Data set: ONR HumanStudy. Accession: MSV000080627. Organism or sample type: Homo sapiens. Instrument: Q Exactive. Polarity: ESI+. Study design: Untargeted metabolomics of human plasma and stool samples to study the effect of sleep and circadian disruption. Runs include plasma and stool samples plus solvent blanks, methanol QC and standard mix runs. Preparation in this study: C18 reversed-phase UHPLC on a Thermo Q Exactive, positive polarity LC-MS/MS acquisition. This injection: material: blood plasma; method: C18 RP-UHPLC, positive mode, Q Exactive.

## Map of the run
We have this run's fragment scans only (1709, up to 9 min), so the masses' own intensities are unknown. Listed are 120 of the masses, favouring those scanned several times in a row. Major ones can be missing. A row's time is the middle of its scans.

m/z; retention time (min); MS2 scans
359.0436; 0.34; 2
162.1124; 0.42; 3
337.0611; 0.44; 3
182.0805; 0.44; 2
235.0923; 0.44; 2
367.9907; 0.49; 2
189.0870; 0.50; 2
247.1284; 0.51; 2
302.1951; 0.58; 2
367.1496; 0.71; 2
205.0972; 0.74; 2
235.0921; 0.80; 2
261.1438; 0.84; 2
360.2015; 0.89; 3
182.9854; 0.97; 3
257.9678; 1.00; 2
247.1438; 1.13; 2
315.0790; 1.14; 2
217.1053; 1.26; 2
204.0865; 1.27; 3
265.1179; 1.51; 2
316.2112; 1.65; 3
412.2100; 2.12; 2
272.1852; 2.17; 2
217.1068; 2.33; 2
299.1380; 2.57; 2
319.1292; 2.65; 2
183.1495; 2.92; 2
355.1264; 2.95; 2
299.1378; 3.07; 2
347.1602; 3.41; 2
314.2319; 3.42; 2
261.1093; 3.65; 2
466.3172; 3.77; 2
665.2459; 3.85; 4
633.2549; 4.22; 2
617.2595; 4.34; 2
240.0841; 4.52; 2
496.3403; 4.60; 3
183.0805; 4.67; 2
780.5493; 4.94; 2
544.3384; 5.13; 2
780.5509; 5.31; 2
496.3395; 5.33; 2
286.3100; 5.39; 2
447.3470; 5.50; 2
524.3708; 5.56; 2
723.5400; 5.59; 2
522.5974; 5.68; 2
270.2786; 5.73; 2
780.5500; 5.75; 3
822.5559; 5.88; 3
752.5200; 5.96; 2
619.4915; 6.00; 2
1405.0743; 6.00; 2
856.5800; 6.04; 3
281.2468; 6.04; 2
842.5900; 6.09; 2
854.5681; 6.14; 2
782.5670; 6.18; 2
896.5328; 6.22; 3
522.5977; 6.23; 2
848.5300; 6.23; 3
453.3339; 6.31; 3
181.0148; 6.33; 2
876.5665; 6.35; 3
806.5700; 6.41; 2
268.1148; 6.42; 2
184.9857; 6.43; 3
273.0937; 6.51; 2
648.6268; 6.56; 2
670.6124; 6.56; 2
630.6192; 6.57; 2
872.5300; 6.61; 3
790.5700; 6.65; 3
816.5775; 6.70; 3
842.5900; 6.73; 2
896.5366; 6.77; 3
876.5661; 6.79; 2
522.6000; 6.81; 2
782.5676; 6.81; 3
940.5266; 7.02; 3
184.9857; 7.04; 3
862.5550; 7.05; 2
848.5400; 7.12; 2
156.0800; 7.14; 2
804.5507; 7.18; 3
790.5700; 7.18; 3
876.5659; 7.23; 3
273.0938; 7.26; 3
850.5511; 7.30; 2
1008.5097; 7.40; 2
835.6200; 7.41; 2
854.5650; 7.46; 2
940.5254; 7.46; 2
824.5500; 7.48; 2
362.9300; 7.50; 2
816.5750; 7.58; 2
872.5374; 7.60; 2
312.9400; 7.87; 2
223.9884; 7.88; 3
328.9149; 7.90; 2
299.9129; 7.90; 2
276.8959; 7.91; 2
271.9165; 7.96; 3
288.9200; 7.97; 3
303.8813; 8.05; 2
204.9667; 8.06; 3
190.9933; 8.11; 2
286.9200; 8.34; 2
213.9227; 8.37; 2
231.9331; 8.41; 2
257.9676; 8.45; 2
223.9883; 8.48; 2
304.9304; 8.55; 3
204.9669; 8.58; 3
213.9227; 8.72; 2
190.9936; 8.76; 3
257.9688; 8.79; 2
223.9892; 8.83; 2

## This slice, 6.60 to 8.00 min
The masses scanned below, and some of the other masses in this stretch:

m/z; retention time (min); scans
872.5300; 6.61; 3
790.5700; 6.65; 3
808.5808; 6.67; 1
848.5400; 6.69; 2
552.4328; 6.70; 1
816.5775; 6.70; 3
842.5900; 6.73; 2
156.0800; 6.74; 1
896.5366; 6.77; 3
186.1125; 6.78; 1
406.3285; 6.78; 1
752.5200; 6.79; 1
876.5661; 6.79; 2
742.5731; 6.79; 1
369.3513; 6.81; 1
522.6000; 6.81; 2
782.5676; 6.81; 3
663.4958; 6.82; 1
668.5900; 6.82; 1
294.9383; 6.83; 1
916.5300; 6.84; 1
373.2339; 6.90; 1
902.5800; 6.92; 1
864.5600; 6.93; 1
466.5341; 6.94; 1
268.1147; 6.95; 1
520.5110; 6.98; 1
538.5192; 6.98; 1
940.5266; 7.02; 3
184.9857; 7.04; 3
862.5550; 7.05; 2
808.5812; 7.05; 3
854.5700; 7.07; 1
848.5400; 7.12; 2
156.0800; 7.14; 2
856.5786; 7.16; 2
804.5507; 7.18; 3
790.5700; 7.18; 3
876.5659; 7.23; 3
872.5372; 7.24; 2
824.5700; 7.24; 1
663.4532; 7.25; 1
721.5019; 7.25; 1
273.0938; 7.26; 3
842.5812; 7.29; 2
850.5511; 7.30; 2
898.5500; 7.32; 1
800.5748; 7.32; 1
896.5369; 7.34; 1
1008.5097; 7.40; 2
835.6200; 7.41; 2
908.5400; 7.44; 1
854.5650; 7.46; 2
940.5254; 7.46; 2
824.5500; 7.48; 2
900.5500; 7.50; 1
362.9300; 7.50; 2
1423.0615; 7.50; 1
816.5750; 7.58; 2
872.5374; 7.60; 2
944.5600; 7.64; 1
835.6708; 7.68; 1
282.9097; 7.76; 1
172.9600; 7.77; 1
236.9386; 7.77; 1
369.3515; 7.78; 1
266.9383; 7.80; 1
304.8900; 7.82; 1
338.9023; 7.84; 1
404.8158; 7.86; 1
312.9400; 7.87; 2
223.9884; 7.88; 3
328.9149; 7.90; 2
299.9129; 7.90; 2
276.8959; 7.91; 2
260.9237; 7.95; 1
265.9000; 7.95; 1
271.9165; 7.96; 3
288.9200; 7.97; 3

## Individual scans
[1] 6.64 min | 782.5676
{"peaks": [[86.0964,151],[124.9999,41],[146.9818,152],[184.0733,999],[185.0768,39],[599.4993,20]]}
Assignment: Ion formula C42H82NNaO8P+; adduct and structure open. (p = 0.95).
Annotated peaks: 86.0964 C5H12N+; 146.9818 C2H5NaO4P+

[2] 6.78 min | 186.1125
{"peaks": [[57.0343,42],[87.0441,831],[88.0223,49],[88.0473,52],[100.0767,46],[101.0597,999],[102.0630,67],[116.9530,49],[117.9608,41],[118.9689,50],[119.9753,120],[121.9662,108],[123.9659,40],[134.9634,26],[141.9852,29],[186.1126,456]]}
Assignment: Best ion formula, uncertain: C9H16NO3+. This spectrum alone may not be enough to confirm it. (p = 0.83).
Annotated peaks: 57.0343 C3H5O+; 87.0441 C4H7O2+; 100.0767 C5H10NO+; 101.0597 C5H9O2+; 186.1126 C9H16NO3+ (precursor)

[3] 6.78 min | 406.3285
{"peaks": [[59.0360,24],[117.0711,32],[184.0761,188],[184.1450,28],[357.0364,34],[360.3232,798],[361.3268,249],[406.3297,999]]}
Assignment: Best ion formula, uncertain: C23H45NNaO3+. A better scan would help confirm this. (p = 0.70).
Annotated peaks: 360.3232 C22H43NNaO+; 406.3297 C23H45NNaO3+ (precursor)
Candidates for C23H45NO3 [M+Na]+, with the chance of each: Serinolamide A, CCCCCCCCCCCCCC=CCCC(=O)N(C)C(CO)COC: 0.18; other: 0.82

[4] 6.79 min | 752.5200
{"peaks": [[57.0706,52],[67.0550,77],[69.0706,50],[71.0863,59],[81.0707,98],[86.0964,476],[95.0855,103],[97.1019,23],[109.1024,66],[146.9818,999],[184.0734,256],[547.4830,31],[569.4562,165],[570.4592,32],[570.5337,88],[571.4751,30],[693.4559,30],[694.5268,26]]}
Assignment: Tentatively the lipid PC 32:2 (C40H76NO8P, [M+Na]+). (p = 0.63).
Annotated peaks: 57.0706 C4H9+; 67.0550 C5H7+; 69.0706 C5H9+; 71.0863 C5H11+; 81.0707 C6H9+; 86.0964 C5H12N+; 95.0855 C7H11+; 146.9818 C2H5NaO4P+

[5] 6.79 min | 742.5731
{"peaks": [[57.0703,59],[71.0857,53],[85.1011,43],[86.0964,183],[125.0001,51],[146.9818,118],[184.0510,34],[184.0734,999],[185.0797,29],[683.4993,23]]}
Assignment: Ion C42H81NO7P+, likely [M+H]+ of C42H80NO7P; structure open. (p = 0.98).
Annotated peaks: 57.0703 C4H9+; 71.0857 C5H11+; 85.1011 C6H13+; 86.0964 C5H12N+; 125.0001 C2H6O4P+; 184.0734 C5H15NO4P+

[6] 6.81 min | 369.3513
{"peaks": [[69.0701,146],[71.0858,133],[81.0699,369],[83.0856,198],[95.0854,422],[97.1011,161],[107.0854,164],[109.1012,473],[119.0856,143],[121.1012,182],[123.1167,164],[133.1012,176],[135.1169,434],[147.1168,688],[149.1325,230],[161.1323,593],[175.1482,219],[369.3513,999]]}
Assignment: Ion formula C27H45+; adduct and structure open. (p = 1.00).
Annotated peaks: 69.0701 C5H9+; 71.0858 C5H11+; 81.0699 C6H9+; 83.0856 C6H11+; 95.0854 C7H11+; 97.1011 C7H13+; 107.0854 C8H11+; 109.1012 C8H13+; 119.0856 C9H11+; 121.1012 C9H13+; 123.1167 C9H15+; 133.1012 C10H13+; 135.1169 C10H15+; 147.1168 C11H15+; 149.1325 C11H17+; 161.1323 C12H17+; 175.1482 C13H19+; 369.3513 C27H45+ (precursor)

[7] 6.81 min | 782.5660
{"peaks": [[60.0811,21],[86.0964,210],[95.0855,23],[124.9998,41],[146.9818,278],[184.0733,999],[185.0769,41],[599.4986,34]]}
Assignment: Ion formula C42H82NNaO8P+; adduct and structure open. (p = 0.95). Likely class: Glycerophospholipids.
Annotated peaks: 86.0964 C5H12N+; 146.9818 C2H5NaO4P+

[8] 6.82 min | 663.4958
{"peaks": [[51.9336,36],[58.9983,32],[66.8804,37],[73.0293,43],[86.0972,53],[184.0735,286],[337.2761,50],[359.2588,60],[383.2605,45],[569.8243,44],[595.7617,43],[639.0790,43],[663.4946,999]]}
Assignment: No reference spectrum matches. Formula: undetermined. By mass alone: 86.0972 C5H12N+, 73.0293 C3H5O2+.

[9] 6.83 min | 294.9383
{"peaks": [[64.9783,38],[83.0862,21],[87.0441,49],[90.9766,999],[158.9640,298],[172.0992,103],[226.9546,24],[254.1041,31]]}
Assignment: Likely salt cluster ion. (p = 0.80)

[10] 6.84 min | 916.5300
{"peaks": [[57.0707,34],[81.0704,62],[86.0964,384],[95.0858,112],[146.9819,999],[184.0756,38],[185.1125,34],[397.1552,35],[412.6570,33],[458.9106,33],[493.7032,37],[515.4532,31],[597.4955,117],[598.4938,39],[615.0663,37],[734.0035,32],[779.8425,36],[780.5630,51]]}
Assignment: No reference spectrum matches. Formula: undetermined. By mass alone: 95.0858 C7H11+, 86.0964 C5H12N+, 81.0704 C6H9+.

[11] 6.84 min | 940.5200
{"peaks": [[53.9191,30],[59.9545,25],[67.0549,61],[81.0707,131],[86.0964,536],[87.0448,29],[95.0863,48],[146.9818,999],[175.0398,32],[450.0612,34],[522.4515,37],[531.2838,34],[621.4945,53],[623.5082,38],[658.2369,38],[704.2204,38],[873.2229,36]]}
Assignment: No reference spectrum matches. Formula: undetermined. By mass alone: 86.0964 C5H12N+, 81.0707 C6H9+, 67.0549 C5H7+. Possible markers: 86.0964 (leucine or isoleucine immonium).

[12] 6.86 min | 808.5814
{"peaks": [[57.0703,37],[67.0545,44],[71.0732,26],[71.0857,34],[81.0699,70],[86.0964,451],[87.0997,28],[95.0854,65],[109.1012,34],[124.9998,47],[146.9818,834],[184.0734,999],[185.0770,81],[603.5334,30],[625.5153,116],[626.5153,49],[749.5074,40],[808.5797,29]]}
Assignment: Best ion formula, uncertain: C44H84NNaO8P+. (p = 0.52).
Annotated peaks: 67.0545 C5H7+; 81.0699 C6H9+; 86.0964 C5H12N+; 95.0854 C7H11+; 146.9818 C2H5NaO4P+; 749.5074 C41H75NaO8P+; 808.5797 C44H84NNaO8P+ (precursor)

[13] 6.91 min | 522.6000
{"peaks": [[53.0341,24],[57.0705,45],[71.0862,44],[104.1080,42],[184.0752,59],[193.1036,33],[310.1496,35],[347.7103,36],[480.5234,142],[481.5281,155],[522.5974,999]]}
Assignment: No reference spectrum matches. Formula: undetermined. By mass alone: 71.0862 C5H11+, 57.0705 C4H9+.

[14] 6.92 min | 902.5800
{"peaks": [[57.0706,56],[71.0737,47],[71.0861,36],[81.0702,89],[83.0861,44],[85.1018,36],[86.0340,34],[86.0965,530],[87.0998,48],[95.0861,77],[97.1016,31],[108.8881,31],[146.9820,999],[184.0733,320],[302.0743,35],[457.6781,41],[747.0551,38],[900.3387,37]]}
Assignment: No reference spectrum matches. Formula: undetermined. By mass alone: 95.0861 C7H11+, 86.0965 C5H12N+, 81.0702 C6H9+, 57.0706 C4H9+.

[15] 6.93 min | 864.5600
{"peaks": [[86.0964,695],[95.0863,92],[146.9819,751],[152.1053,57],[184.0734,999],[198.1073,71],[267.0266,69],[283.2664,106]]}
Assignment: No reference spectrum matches. Formula: undetermined. By mass alone: 95.0863 C7H11+, 86.0964 C5H12N+.

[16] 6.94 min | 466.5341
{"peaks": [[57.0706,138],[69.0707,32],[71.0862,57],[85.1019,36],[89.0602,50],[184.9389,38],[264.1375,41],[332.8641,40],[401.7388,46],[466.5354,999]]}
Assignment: Ion formula C32H68N+; adduct and structure open. (p = 0.95).
Annotated peaks: 57.0706 C4H9+; 69.0707 C5H9+; 71.0862 C5H11+; 85.1019 C6H13+; 466.5354 C32H68N+ (precursor)

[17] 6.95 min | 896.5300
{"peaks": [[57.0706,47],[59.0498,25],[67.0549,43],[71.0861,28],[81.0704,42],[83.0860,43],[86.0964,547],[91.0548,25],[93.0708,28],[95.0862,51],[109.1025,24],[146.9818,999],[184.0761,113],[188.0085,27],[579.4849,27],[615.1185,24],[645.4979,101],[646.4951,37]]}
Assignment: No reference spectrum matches. Formula: undetermined. By mass alone: 95.0862 C7H11+, 86.0964 C5H12N+.

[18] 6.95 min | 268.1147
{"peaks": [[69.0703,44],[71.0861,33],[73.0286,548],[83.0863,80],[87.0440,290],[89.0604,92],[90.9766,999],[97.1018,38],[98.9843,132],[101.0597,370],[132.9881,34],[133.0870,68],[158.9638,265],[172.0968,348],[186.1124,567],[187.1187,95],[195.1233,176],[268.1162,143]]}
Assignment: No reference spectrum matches. Formula: undetermined. By mass alone: 89.0604 C4H9O2+, 87.0440 C4H7O2+, 83.0863 C6H11+, 73.0286 C3H5O2+.

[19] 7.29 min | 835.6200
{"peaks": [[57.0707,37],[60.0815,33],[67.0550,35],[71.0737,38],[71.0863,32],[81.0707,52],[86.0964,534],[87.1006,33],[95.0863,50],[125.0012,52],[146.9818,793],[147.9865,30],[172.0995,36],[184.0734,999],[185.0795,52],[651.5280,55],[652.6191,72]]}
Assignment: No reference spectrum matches. Formula: undetermined. By mass alone: 86.0964 C5H12N+, 81.0707 C6H9+.

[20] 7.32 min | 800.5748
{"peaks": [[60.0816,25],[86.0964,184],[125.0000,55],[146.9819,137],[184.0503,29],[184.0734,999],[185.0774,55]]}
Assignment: Best ion formula, uncertain: C44H83NO9P+. (p = 0.88). Likely class: Glycerophospholipids.
Annotated peaks: 86.0964 C5H12N+; 125.0000 C2H6O4P+; 184.0734 C5H15NO4P+

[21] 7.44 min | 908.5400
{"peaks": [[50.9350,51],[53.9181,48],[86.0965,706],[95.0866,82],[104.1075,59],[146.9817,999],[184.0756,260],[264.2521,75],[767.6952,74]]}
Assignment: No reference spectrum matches. Formula: undetermined. By mass alone: 104.1075 C5H14NO+, 86.0965 C5H12N+.

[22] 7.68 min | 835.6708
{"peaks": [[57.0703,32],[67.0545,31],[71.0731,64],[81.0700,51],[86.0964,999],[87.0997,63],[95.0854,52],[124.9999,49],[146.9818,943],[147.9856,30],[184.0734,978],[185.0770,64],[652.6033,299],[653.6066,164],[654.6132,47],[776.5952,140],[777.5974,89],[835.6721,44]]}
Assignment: Ion formula C47H93N2NaO6P+; adduct and structure open. (p = 0.98).
Annotated peaks: 81.0700 C6H9+; 86.0964 C5H12N+; 95.0854 C7H11+; 146.9818 C2H5NaO4P+; 776.5952 C44H84NNaO6P+; 835.6721 C47H93N2NaO6P+ (precursor)

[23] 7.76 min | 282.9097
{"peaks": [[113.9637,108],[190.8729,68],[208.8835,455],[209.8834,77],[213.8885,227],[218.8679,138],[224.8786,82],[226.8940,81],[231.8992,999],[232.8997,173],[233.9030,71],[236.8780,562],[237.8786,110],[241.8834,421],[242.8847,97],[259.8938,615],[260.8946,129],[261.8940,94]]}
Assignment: Likely inorganic or metal-containing ion. (p = 0.80)

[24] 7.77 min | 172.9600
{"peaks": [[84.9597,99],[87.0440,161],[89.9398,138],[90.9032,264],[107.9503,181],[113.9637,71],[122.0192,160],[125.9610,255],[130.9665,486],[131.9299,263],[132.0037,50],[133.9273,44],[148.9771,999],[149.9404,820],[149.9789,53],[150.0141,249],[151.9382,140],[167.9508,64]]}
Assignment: Likely inorganic or metal-containing ion. (p = 0.80)

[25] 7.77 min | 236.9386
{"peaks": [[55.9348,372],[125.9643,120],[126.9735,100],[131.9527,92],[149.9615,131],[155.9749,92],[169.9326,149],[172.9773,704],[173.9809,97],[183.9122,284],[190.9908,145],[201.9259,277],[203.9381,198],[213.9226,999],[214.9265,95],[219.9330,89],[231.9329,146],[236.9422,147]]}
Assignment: Likely inorganic or metal-containing ion. (p = 0.80)

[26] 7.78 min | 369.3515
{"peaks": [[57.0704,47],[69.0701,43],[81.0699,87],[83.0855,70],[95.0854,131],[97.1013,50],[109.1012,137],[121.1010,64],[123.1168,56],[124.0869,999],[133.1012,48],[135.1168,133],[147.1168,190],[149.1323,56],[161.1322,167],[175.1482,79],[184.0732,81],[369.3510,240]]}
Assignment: Ion formula C27H45+; adduct and structure open. Much of the strong signal is not assigned to this ion.

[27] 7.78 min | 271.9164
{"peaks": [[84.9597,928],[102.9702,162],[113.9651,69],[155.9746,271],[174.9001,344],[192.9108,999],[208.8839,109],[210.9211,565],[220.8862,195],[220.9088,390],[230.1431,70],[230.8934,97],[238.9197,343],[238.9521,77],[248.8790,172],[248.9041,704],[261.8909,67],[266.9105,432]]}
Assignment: Likely inorganic or metal-containing ion. (p = 0.80)

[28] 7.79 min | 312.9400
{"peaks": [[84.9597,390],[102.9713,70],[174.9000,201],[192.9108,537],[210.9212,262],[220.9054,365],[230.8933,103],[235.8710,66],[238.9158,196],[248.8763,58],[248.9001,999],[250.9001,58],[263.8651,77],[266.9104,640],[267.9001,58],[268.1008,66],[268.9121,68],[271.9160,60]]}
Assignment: Likely inorganic or metal-containing ion. (p = 0.80)

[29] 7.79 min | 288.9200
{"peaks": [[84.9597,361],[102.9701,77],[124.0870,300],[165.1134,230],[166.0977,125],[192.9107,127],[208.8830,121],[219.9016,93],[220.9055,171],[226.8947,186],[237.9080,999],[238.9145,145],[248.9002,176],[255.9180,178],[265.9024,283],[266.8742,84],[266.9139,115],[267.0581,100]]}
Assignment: Likely inorganic or metal-containing ion. (p = 0.80)

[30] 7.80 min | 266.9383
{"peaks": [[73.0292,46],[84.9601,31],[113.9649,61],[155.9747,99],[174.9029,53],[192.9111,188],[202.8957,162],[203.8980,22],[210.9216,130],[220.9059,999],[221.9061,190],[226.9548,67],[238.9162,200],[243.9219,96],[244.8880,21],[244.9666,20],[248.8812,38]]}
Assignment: Likely inorganic or metal-containing ion. (p = 0.80)

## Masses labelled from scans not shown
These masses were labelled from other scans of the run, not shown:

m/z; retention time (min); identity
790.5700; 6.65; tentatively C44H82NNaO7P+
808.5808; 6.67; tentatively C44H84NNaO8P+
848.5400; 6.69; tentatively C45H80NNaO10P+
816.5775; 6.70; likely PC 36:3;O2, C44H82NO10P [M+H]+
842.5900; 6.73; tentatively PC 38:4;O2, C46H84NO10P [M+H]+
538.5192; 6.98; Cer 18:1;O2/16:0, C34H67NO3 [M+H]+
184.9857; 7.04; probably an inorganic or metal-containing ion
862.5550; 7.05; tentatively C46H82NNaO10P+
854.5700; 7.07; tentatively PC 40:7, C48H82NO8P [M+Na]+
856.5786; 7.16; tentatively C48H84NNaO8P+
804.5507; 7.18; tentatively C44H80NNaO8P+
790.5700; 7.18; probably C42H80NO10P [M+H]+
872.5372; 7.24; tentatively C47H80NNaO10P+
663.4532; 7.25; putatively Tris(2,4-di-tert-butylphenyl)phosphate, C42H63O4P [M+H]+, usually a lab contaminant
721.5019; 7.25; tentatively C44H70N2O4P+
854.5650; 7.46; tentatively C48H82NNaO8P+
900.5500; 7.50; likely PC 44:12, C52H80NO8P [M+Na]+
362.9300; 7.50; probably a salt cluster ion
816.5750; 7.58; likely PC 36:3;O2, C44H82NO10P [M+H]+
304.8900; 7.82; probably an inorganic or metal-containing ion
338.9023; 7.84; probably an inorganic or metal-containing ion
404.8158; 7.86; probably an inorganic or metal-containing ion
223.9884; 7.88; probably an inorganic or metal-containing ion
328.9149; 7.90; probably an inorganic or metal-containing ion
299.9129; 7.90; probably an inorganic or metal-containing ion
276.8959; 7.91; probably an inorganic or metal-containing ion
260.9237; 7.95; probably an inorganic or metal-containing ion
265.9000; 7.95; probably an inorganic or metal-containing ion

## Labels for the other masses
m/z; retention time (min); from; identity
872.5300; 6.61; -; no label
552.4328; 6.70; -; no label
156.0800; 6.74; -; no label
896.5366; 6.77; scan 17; no label
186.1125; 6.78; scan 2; tentatively C9H16NO3+
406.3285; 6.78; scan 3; tentatively C23H45NNaO3+
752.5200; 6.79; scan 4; tentatively PC 32:2, C40H76NO8P [M+Na]+
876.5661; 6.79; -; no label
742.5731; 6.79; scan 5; probably C42H80NO7P [M+H]+
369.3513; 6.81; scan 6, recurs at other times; C27H45+ (perhaps background, or a peak's tail)
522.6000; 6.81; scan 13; no label
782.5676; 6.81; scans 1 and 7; C42H82NNaO8P+
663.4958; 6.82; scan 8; no label
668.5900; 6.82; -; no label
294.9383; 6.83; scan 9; probably a salt cluster ion
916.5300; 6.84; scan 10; no label
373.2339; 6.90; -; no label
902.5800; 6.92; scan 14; no label
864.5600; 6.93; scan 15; no label
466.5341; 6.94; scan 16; C32H68N+
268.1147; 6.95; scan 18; no label
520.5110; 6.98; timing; probably [M+H-H2O]+ of the molecule that gives 538.5192 (Cer 18:1;O2/16:0)
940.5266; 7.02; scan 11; no label
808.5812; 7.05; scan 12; tentatively C44H84NNaO8P+
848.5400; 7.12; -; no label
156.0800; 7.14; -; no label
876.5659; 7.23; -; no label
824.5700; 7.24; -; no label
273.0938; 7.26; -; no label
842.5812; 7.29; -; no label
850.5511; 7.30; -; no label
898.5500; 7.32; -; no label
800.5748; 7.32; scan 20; tentatively C44H83NO9P+
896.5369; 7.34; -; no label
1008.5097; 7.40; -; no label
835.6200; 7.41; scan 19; no label
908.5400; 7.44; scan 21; no label
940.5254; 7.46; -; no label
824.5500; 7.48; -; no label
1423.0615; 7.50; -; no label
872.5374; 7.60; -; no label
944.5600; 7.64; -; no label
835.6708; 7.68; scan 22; C47H93N2NaO6P+
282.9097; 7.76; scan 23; probably an inorganic or metal-containing ion
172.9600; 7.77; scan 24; probably an inorganic or metal-containing ion
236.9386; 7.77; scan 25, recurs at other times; probably an inorganic or metal-containing ion (perhaps background, or a peak's tail)
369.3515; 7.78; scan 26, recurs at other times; probably C27H45+ (the spectrum may be mixed) (perhaps background, or a peak's tail)
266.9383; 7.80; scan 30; probably an inorganic or metal-containing ion
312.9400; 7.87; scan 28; probably an inorganic or metal-containing ion
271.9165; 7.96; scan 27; probably an inorganic or metal-containing ion
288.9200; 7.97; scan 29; probably an inorganic or metal-containing ion

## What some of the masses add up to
- At 6.98 min, 2 masses probably come from one molecule, Cer 18:1;O2/16:0 (C34H67NO3): 538.5192 [M+H]+ and 520.5110 [M+H-H2O]+.